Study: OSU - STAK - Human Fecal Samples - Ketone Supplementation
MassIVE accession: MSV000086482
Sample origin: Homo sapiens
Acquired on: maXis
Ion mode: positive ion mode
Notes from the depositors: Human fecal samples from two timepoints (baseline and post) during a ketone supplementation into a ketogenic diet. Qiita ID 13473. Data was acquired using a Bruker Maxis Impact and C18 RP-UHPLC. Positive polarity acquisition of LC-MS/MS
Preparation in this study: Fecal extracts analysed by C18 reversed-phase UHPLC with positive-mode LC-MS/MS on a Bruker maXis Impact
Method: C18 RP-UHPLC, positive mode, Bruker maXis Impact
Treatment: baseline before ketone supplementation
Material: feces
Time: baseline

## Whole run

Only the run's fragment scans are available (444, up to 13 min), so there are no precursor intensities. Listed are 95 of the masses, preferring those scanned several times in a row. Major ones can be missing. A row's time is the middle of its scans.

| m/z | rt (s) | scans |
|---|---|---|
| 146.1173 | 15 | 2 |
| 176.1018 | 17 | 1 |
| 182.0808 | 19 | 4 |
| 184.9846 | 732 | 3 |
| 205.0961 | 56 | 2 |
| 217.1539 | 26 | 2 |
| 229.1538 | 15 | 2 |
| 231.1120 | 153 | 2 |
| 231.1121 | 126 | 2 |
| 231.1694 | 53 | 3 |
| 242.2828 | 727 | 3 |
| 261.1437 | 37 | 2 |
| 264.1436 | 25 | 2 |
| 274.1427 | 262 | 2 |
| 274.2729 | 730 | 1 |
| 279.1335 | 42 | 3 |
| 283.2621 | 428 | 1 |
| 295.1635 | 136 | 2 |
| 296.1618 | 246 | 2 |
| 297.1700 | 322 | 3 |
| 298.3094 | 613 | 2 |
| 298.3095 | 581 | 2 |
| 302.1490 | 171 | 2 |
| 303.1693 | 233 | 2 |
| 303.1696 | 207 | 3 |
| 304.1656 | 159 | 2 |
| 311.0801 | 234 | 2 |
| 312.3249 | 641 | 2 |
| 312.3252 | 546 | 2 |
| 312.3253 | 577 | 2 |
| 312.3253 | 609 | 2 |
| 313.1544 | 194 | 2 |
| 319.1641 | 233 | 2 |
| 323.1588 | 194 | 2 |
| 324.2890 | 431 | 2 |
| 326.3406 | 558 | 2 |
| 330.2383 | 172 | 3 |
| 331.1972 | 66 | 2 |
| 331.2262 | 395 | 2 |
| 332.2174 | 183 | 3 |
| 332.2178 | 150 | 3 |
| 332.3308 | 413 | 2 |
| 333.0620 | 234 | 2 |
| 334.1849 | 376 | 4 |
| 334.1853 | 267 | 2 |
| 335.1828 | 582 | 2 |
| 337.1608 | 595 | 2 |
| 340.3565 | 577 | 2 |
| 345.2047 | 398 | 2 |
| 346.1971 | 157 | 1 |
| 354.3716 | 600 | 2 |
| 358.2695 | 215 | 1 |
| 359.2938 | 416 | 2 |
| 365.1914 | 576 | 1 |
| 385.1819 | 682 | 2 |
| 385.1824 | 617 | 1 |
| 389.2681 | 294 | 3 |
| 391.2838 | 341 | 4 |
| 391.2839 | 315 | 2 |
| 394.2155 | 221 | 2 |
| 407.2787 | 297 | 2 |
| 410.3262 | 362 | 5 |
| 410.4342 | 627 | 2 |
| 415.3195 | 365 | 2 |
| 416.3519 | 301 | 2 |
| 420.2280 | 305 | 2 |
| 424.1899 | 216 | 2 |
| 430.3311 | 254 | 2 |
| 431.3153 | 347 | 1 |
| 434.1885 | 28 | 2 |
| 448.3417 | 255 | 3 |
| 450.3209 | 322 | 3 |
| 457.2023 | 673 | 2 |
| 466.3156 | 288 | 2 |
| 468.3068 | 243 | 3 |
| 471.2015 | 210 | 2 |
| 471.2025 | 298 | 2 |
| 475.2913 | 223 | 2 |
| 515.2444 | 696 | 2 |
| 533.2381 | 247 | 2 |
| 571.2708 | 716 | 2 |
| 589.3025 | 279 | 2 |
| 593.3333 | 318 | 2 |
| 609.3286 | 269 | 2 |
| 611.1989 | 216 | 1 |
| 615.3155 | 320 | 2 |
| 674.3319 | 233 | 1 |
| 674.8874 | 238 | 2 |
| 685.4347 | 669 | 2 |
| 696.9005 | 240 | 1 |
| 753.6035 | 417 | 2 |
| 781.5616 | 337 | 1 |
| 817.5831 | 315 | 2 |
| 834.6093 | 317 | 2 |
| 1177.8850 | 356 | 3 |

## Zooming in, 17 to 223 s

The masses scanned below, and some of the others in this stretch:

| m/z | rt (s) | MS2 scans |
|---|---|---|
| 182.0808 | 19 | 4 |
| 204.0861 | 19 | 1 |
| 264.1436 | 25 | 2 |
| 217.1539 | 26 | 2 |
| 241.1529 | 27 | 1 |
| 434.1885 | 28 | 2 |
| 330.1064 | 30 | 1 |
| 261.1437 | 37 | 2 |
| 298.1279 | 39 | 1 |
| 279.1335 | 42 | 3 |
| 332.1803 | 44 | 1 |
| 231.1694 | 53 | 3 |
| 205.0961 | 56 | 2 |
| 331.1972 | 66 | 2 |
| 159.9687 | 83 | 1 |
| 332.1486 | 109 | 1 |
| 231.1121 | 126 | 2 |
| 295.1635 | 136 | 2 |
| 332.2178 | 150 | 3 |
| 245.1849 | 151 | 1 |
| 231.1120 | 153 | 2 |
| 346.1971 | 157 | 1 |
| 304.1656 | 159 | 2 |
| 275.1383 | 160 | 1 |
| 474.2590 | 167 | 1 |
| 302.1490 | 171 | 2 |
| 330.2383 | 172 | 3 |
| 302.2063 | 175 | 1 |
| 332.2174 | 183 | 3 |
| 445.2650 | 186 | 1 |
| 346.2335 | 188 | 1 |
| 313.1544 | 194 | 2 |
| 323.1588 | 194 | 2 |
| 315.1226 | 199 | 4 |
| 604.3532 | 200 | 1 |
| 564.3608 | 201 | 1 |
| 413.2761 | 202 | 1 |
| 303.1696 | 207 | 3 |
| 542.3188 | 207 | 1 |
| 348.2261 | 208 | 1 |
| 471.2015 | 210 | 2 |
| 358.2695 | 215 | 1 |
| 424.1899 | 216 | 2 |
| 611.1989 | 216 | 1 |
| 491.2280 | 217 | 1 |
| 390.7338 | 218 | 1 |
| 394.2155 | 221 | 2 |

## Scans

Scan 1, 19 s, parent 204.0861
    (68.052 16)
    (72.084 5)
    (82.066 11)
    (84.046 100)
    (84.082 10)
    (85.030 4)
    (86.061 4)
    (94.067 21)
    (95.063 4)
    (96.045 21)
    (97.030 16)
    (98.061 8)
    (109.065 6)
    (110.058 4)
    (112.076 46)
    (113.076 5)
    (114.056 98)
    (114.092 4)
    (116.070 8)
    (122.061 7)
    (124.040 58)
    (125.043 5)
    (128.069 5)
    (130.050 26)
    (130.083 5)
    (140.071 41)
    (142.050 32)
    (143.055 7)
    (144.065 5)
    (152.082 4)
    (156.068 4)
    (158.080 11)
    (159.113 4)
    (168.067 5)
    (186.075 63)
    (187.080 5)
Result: Composition C8H14NO5+; not identified further. Estimated probability 1.00. Likely class: Carboxylic acids and derivatives.
Peaks: 186.075 = C8H12NO4+ (loss of H2O); 158.080 = C7H12NO3+ (loss of CH2O2); 144.065 = C6H10NO3+ (loss of C2H4O2); 142.050 = C6H8NO3+ (loss of C2H6O2); 140.071 = C7H10NO2+ (loss of CH2O2 + H2O); 130.050 = C5H8NO3+ (loss of C3H6O2); 124.040 = C6H6NO2+; 116.070 = C5H10NO2+ (loss of C3H4O3); 114.056 = C5H8NO2+ (loss of C3H6O3); 112.076 = C6H10NO+ (loss of C2H4O4); 109.065 = C7H9O+ (loss of CH5NO4)

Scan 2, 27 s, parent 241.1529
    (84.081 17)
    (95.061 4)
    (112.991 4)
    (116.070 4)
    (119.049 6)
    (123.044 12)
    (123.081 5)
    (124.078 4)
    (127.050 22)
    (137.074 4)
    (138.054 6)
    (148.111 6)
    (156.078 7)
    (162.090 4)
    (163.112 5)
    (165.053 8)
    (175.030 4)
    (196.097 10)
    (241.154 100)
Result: Ion formula probably C12H21N2O3+. This scan alone may not settle the call. Estimated probability 0.70.
Peaks: 241.154 = C12H21N2O3+ (precursor); 196.097 = C10H14NO3+ (loss of C2H7N); 163.112 = C11H15O+ (loss of CH6N2O2); 148.111 = C10H14N+ (loss of C2H7NO3); 138.054 = C7H8NO2+ (loss of C5H13NO); 127.050 = C5H7N2O2+ (loss of C7H14O); 123.044 = C7H7O2+ (loss of C5H14N2O); 119.049 = C8H7O+; 116.070 = C5H10NO2+ (loss of C7H11NO); 95.061 = C5H7N2+ (loss of C7H14O3); 84.081 = C5H10N+ (loss of C7H11NO3)

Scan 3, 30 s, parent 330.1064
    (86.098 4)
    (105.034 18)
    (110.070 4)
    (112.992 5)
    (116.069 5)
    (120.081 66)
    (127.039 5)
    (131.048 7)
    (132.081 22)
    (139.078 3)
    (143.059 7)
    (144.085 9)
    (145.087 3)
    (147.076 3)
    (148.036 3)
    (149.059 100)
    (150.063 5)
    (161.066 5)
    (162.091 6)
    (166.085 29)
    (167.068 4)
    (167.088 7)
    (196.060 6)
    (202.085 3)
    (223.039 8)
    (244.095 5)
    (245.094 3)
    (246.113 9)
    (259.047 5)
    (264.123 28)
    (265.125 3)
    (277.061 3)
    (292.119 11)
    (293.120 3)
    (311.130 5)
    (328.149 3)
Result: By mass alone: 143.059 C9H7N2+, 132.081 C9H10N+, 120.081 C8H10N+. Commonly read as 120.081 (phenylalanine immonium), though other structures fit. No formula scored well. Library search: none.

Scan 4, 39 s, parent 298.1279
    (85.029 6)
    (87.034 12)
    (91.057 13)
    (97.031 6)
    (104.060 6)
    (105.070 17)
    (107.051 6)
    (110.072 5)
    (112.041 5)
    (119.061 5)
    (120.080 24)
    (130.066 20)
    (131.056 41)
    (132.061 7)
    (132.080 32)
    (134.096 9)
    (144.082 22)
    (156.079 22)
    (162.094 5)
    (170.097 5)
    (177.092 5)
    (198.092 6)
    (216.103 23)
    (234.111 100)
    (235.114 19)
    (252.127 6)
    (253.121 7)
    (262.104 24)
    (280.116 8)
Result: Ion formula probably C14H20NO6+. Another ion of the same compound would help confirm this. Estimated probability 0.71.
Peaks: 234.111 = C13H16NO3+ (loss of CH2O2 + H2O); 198.092 = C13H12NO+; 170.097 = C12H12N+; 134.096 = C9H12N+ (loss of C5H8O6); 132.080 = C9H10N+ (loss of C5H10O6); 120.080 = C8H10N+ (loss of C6H10O6); 105.070 = C8H9+ (loss of C6H11NO6)

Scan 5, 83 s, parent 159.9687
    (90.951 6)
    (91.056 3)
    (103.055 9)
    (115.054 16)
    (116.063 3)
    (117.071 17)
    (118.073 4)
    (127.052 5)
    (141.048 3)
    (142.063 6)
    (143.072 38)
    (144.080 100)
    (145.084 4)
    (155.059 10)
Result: No formula scored well. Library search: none.

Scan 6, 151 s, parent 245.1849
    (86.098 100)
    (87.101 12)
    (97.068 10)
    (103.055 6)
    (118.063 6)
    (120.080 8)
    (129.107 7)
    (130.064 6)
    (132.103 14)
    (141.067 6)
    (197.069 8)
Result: Ion formula probably C12H25N2O3+. This scan alone may not settle the call. Some main peaks are unassigned, so the spectrum may be mixed.

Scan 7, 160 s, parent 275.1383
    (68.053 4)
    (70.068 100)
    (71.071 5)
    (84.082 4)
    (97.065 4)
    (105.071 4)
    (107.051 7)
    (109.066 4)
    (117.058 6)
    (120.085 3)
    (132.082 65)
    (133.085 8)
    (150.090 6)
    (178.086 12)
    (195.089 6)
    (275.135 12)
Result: Composition C15H19N2O3+; not identified further. This scan alone may not settle the call. Some main peaks are unassigned, so the spectrum may be mixed.

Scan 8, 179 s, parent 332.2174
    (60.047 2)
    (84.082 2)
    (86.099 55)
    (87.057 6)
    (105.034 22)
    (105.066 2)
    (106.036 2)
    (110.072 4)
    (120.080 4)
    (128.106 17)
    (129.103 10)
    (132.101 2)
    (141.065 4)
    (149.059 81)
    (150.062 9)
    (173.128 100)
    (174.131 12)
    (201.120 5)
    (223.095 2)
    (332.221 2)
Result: Likely formula C15H29N3O5 ([M+H]+, ion C15H30N3O5+). This scan alone may not settle the call. Estimated probability 0.90.
Structure candidates for C15H29N3O5 [M+H]+, most likely first: Ser-Ile-Ile, CCC(C)C(NC(=O)C(NC(=O)C(N)CO)C(C)CC)C(=O)O (0.05); Ser-Ile-Leu, CCC(C)C(NC(=O)C(N)CO)C(=O)NC(CC(C)C)C(=O)O (0.03); Ser-Leu-Leu, CC(C)CC(NC(=O)C(CC(C)C)NC(=O)C(N)CO)C(=O)O (0.03); something else (0.89)
Peaks: 332.221 = C15H30N3O5+ (precursor); 173.128 = C8H17N2O2+ (loss of C7H13NO3); 149.059 = C9H9O2+; 105.034 = C7H5O+

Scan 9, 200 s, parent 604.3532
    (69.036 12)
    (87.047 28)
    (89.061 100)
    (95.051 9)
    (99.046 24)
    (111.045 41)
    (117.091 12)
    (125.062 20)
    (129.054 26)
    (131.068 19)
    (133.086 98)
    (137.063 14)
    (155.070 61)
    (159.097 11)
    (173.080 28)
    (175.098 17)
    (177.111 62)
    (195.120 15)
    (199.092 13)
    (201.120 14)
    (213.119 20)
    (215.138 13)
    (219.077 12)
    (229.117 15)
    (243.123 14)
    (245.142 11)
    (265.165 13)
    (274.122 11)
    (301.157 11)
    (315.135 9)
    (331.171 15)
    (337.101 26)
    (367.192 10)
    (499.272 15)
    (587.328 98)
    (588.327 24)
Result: Likely formula C26H50O14 ([M+NH4]+, ion C26H54NO14+). This scan alone may not settle the call. Estimated probability 0.90.
Peaks: 587.328 = C26H51O14+ (loss of NH3); 499.272 = C22H43O12+ (loss of C4H11NO2); 301.157 = C22H21O+; 274.122 = C19H16NO+; 265.165 = C12H25O6+; 243.123 = C12H19O5+; 177.111 = C8H17O4+; 175.098 = C11H13NO+•; 173.080 = C8H13O4+; 155.070 = C8H11O3+; 133.086 = C6H13O3+; 129.054 = C6H9O3+; 117.091 = C6H13O2+

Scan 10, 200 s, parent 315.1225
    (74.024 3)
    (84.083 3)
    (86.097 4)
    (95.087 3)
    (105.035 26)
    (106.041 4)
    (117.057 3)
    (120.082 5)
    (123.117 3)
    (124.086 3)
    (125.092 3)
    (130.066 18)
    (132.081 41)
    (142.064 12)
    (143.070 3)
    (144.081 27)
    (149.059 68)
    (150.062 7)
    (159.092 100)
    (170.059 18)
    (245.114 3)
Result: Composition C18H19O5+; not identified further. This scan alone may not settle the call. Some main peaks are unassigned, so the spectrum may be mixed.

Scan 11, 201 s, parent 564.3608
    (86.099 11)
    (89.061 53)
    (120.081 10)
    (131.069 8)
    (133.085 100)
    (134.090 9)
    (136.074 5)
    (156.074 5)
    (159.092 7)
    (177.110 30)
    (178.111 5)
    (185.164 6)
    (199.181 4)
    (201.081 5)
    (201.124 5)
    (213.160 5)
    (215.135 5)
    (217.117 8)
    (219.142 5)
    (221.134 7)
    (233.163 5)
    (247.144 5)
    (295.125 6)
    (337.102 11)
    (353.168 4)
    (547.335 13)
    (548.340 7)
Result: [M+NH4]+ of C24H50O13, probably dodecaethylene glycol, OCCOCCOCCOCCOCCOCCOCCOCCOCCOCCOCCOCCO. This scan alone may not settle the call. Estimated probability 0.74.
Structure candidates for C24H50O13 [M+NH4]+, most likely first: dodecaethylene glycol, OCCOCCOCCOCCOCCOCCOCCOCCOCCOCCOCCOCCO (0.74); COC(COCCOCCOCCOCCOCCOCCOCCOCCOCCOCCO)OC (0.07); OCCOCCOCCOCCOCCOCCCCOCCOCCOCCOCCOCCOO (0.05); something else (0.14)
Peaks: 547.335 = C24H51O13+ (loss of NH3); 133.085 = C6H13O3+

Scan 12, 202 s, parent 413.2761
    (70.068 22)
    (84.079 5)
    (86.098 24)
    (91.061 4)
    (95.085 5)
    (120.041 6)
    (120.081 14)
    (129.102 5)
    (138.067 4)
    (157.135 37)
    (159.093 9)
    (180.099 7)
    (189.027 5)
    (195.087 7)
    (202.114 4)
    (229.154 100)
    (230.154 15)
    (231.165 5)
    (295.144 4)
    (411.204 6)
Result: Likely formula C20H36N4O5 ([M+H]+, ion C20H37N4O5+). This scan alone may not settle the call. Estimated probability 0.73.
Peaks: 229.154 = C11H21N2O3+ (loss of C9H16N2O2); 195.087 = C8H11N4O2+; 138.067 = C6H8N3O+; 129.102 = C6H13N2O+; 120.081 = C8H10N+; 95.085 = C7H11+

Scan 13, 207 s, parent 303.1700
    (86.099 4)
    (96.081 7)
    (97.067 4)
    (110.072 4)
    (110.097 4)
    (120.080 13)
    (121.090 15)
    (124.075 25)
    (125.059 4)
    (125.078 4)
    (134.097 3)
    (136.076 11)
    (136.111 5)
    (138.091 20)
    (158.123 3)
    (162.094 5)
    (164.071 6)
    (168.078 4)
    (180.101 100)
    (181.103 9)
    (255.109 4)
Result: Ion formula probably C17H23N2O3+.

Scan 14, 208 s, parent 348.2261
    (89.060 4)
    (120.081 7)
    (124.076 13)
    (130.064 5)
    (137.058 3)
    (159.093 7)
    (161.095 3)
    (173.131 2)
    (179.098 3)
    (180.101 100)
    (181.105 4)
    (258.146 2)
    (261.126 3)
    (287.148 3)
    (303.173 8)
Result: By mass alone: 130.064 C9H8N+, 124.076 C7H10NO+, 120.081 C8H10N+. Tentative formulas, best first: C19H30N3O3+ 0.25. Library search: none.

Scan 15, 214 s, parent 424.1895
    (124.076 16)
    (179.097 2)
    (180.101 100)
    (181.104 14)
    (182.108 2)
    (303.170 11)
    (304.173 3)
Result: By mass alone: 124.076 C7H10NO+. Tentative formulas, best first: C20H30N3O5S+ 0.24. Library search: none.

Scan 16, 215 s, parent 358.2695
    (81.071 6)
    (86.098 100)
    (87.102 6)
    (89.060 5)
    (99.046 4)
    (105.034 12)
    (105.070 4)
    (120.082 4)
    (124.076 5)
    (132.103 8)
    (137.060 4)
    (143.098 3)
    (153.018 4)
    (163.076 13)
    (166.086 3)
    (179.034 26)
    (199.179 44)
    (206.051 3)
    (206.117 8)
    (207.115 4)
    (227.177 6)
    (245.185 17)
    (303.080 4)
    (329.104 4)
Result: Likely formula C18H35N3O4 ([M+H]+, ion C18H36N3O4+). This scan alone may not settle the call. Estimated probability 0.90.
Structure candidates for C18H35N3O4 [M+H]+, most likely first: Leu-leu-leu, CC(C)CC(N)C(=O)NC(CC(C)C)C(=O)NC(CC(C)C)C(=O)O (0.10); Leu-Leu-Ile, CCC(C)C(NC(=O)C(CC(C)C)NC(=O)C(N)CC(C)C)C(=O)O (0.03); Ile-Ile-Ile, CCC(C)C(N)C(=O)NC(C(=O)NC(C(=O)O)C(C)CC)C(C)CC (0.03); something else (0.84)
Peaks: 245.185 = C12H25N2O3+ (loss of C6H11NO); 199.179 = C11H23N2O+ (loss of C7H13NO3); 179.034 = C9H7O4+; 163.076 = C10H11O2+; 124.076 = C7H10NO+; 105.070 = C8H9+; 105.034 = C7H5O+

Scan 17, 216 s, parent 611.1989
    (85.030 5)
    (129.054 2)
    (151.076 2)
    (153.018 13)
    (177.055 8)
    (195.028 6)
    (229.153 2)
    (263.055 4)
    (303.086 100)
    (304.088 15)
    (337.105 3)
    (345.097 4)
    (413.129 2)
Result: [M+H]+ of C28H34O15; a weak lead is Hesperidin, COc1ccc(C2CC(=O)c3c(O)cc(OC4OC(COC5OC(C)C(O)C(O)C5O)C(O)C(O)C4O)cc3O2)cc1O or something close to it. Estimated probability 0.52. Likely class: Flavonoids.
Peaks: 303.086 = C16H15O6+; 195.028 = C9H7O5+; 177.055 = C10H9O3+; 153.018 = C7H5O4+

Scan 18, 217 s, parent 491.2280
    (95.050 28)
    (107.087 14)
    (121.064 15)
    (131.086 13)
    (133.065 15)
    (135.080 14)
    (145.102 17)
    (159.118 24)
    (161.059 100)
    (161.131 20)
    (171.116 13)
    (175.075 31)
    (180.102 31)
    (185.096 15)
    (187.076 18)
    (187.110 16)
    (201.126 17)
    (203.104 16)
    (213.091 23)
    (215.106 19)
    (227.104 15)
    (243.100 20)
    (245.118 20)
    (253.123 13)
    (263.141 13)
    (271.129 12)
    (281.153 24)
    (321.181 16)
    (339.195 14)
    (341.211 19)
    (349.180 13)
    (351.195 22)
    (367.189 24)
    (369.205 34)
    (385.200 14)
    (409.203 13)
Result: By mass alone: 171.116 C13H15+, 131.086 C10H11+, 95.050 C6H7O+. No formula scored well. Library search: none.

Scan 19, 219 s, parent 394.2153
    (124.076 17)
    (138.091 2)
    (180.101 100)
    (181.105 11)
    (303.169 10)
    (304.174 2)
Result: By mass alone: 124.076 C7H10NO+. Tentative formulas, best first: C20H32N3O3S+ 0.45. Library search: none.

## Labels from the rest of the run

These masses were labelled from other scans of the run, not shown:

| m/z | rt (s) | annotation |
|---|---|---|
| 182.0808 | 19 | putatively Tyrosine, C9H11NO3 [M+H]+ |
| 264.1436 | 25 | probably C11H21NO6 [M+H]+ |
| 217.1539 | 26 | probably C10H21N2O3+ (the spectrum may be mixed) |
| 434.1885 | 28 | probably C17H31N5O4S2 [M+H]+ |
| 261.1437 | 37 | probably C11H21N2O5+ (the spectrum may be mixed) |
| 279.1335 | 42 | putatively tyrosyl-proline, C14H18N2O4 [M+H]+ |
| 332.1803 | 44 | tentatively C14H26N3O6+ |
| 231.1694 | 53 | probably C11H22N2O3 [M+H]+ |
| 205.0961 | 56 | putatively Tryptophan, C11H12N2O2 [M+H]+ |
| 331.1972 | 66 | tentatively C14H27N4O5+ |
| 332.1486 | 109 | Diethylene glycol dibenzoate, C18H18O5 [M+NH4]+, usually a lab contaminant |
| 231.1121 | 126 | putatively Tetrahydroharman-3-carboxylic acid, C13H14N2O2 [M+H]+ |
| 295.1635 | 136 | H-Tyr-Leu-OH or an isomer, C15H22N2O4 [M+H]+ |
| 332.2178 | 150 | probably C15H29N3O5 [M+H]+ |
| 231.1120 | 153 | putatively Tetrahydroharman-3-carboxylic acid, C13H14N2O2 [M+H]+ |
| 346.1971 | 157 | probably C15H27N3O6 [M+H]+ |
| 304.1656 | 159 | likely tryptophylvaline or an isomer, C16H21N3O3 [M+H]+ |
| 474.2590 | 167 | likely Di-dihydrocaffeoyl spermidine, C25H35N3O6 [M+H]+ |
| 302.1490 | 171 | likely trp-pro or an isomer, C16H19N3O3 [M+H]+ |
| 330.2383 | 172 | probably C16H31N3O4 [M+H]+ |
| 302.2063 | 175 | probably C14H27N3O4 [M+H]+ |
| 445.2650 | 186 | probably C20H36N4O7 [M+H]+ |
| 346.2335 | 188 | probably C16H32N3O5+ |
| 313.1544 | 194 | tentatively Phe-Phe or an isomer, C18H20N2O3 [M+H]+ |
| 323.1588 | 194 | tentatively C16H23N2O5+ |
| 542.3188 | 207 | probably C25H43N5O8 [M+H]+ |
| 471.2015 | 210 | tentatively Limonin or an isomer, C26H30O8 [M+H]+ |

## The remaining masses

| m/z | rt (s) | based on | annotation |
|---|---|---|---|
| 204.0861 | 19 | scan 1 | C8H14NO5+ |
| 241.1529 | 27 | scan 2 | tentatively C12H21N2O3+ |
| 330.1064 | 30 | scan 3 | unknown |
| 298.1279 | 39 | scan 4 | tentatively C14H20NO6+ |
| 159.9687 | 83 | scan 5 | unknown |
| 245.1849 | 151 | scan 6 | tentatively C12H25N2O3+ (the spectrum may be mixed) |
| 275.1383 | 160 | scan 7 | probably C15H19N2O3+ (the spectrum may be mixed) |
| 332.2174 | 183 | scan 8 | probably C15H29N3O5 [M+H]+ |
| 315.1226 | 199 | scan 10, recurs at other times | probably C18H19O5+ (the spectrum may be mixed) (perhaps background, or a peak's tail) |
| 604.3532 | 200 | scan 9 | probably C26H50O14 [M+NH4]+ |
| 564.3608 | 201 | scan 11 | likely dodecaethylene glycol, C24H50O13 [M+NH4]+, usually a lab contaminant |
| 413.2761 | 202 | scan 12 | probably C20H36N4O5 [M+H]+ |
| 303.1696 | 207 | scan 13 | tentatively C17H23N2O3+ |
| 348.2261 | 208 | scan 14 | unknown |
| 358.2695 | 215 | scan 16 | probably C18H35N3O4 [M+H]+ |
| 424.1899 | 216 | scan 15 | unknown |
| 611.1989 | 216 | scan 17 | tentatively Hesperidin or an isomer, C28H34O15 [M+H]+ |
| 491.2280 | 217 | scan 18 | unknown |
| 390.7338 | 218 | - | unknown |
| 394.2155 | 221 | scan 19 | unknown |